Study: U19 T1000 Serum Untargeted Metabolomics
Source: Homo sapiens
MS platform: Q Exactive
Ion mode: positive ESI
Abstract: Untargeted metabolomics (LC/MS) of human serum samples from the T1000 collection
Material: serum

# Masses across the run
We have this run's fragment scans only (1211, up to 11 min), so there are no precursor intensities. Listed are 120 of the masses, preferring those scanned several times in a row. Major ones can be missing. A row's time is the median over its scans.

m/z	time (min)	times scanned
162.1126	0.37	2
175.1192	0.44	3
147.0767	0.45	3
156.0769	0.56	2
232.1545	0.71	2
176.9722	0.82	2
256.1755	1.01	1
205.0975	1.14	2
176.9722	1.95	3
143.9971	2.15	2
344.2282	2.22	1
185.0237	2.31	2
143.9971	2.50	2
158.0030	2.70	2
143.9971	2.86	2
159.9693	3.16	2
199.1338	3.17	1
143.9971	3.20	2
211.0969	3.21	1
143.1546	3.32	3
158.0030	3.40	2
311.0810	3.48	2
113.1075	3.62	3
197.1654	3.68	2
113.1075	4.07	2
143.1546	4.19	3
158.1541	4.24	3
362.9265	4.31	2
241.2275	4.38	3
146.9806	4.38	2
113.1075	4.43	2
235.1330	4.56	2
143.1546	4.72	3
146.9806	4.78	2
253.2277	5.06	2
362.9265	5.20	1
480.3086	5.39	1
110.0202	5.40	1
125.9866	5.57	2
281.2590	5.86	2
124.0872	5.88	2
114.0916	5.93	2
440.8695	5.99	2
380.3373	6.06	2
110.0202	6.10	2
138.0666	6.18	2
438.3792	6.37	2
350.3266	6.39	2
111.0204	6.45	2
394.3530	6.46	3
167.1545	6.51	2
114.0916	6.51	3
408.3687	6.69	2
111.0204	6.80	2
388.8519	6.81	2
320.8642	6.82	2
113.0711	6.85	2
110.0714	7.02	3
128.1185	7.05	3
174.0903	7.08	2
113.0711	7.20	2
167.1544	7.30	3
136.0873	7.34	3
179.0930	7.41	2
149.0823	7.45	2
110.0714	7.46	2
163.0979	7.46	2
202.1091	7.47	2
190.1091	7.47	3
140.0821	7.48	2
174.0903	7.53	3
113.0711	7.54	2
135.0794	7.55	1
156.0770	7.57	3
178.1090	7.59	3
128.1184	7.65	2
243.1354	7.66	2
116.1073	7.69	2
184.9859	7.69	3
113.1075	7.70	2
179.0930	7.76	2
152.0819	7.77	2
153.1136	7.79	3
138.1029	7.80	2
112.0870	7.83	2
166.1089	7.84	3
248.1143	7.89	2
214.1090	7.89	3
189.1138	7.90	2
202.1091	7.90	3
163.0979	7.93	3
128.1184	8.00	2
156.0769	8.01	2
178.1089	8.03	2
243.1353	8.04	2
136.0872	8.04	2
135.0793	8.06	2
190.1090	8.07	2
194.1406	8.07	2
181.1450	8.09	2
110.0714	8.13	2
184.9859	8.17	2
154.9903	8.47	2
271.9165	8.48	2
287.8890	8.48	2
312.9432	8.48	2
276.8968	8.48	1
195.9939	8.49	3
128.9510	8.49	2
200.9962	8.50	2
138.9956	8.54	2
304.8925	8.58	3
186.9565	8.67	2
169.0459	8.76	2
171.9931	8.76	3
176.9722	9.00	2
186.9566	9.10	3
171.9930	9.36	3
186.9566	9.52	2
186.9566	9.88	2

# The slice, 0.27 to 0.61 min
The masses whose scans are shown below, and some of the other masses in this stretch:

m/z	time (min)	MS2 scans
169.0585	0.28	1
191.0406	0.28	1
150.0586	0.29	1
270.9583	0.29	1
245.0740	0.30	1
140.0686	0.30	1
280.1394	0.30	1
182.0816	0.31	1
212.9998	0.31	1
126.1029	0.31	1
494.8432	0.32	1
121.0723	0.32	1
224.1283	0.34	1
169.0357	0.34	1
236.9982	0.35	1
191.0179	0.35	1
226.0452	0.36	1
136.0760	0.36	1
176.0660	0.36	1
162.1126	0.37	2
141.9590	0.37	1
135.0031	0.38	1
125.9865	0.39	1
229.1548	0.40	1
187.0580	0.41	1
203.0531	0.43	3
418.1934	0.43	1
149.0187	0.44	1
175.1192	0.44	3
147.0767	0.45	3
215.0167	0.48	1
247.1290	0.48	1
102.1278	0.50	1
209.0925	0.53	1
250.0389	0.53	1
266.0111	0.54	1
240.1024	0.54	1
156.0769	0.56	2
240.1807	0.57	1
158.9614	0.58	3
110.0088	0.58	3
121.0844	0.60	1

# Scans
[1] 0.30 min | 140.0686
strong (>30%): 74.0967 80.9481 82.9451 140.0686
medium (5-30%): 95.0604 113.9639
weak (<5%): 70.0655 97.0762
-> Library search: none. No formula scored well. Small ions: 95.0604 C5H7N2+.

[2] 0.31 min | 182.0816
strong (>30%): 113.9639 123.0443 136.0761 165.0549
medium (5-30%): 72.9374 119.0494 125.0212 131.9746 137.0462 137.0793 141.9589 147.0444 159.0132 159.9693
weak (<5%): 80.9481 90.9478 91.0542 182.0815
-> The ion is C9H12NO3+. (p = 1.00) Likely class: Carboxylic acids and derivatives.

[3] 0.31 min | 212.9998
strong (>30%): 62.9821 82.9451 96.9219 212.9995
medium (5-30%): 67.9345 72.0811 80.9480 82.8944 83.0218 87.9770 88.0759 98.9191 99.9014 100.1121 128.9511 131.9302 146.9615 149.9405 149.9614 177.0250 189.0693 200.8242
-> Likely inorganic or metal-containing ion. (p = 0.80)

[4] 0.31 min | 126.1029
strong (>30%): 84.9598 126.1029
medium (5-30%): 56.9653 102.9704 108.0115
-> Ion formula probably C6H12N3+. The call may need more than this one scan. Much of the strong signal is not assigned to this ion.

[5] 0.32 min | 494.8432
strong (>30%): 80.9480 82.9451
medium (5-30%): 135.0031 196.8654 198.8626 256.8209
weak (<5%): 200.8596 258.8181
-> Likely inorganic or metal-containing ion. (p = 0.80)

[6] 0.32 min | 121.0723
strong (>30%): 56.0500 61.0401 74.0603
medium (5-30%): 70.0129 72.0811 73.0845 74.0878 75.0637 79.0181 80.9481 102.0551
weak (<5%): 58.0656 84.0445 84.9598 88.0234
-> Ion formula probably C2H9N4O2+. The call may need more than this one scan. Much of the strong signal is not assigned to this ion.

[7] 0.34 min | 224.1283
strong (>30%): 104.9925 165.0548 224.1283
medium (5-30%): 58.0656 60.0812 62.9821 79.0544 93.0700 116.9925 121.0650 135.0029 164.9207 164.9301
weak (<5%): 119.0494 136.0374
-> Ion formula probably C12H18NO3+.

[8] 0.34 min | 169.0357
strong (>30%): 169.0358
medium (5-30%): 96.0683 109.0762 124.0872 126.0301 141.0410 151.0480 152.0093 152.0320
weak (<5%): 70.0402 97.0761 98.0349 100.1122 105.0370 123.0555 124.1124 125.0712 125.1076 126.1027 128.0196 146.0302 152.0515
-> The ion is C5H5N4O3+.

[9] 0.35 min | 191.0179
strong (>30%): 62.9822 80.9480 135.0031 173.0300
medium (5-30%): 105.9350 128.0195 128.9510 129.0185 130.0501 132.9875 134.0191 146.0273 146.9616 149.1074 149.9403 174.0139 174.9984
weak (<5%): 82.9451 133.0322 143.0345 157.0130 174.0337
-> The ion is C5H4N4NaO3+. Another ion of the same compound would help confirm this.

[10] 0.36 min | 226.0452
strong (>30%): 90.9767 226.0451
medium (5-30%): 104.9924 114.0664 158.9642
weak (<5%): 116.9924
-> Likely inorganic or metal-containing ion. (p = 0.80)

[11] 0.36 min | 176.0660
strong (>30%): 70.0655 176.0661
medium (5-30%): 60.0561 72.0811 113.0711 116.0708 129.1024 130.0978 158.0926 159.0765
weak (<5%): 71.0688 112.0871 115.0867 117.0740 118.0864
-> Ion formula probably C5H10N3O4+. Possibly formed in the source. (p = 0.77)

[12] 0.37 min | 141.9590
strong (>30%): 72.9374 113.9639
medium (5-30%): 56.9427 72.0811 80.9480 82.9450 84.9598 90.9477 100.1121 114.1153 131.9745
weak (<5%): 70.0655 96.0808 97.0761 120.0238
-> Likely inorganic or metal-containing ion. (p = 0.80)

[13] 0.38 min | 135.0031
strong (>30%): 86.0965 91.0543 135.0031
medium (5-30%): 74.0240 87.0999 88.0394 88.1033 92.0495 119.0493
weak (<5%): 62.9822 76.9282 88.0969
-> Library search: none. No formula scored well.

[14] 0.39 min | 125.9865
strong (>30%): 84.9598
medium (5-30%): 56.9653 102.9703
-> Probably not a sample metabolite as such: calcium adduct ion, CaC3H4NO2+. (p = 0.65)

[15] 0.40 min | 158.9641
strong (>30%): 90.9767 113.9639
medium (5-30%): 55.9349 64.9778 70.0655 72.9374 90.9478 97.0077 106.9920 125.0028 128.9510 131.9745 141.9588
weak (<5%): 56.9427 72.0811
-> Likely salt cluster ion. (p = 0.80)

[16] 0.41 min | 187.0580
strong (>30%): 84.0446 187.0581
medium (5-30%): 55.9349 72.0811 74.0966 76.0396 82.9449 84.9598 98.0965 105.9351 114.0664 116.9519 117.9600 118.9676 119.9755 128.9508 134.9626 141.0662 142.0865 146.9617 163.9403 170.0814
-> Ion formula probably C6H12NaO5+. Another ion of the same compound would help confirm this.

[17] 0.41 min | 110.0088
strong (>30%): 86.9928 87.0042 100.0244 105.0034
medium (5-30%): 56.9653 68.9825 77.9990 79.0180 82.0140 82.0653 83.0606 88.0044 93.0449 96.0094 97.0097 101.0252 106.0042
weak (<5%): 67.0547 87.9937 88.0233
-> Probably not a sample metabolite as such: magnesium adduct ion, MgC3H4NO2+. (p = 0.94)

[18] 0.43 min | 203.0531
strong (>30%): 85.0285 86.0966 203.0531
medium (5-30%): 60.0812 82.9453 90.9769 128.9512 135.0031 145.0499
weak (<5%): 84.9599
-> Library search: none. No formula scored well.

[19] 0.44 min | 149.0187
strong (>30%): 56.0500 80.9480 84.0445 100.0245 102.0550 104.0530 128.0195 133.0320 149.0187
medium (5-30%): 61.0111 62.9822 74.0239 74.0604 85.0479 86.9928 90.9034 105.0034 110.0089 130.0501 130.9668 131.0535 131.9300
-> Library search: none. No formula scored well. Small ions: 74.0239 C2H4NO2+.

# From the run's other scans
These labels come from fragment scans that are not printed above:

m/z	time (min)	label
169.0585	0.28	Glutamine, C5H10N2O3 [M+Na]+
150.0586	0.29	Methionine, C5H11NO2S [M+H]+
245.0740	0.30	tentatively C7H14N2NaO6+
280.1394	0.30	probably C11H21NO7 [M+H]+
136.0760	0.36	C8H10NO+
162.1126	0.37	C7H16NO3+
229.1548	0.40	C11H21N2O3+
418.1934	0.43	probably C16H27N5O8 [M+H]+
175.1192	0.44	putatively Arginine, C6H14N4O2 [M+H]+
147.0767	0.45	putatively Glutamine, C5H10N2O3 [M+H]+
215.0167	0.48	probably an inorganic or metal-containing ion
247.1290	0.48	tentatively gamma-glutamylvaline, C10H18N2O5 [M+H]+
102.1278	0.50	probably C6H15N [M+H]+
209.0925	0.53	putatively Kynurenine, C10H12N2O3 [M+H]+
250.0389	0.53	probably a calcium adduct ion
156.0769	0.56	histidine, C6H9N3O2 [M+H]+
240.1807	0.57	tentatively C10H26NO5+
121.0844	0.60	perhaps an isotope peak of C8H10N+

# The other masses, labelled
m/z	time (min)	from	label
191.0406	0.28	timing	probably [M+2Na-H]+ of the molecule that gives 169.0585 (Glutamine)
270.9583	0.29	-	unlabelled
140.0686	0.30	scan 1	unlabelled
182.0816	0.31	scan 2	C9H12NO3+
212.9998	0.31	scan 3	probably an inorganic or metal-containing ion
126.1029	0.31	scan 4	tentatively C6H12N3+ (the spectrum may be mixed)
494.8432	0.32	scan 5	probably an inorganic or metal-containing ion
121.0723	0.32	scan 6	tentatively C2H9N4O2+ (the spectrum may be mixed)
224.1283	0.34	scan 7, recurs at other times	tentatively C12H18NO3+ (perhaps background, or a peak's tail)
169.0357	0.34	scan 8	probably C5H5N4O3+
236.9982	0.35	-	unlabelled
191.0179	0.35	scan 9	probably C5H4N4NaO3+
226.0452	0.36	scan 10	probably an inorganic or metal-containing ion
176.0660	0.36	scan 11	tentatively C5H10N3O4+
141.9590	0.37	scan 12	probably an inorganic or metal-containing ion
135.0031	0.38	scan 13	unlabelled
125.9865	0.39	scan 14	probably a calcium adduct ion
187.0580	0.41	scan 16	tentatively C6H12NaO5+
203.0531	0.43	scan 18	unlabelled
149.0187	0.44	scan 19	unlabelled
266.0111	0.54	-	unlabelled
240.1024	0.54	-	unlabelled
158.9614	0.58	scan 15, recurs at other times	probably a salt cluster ion (perhaps background, or a peak's tail)
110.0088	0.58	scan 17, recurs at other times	probably a magnesium adduct ion (perhaps background, or a peak's tail)

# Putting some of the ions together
- At 0.28 min, 2 masses probably come from one molecule, Glutamine (C5H10N2O3): 169.0585 [M+Na]+ and 191.0406 [M+2Na-H]+.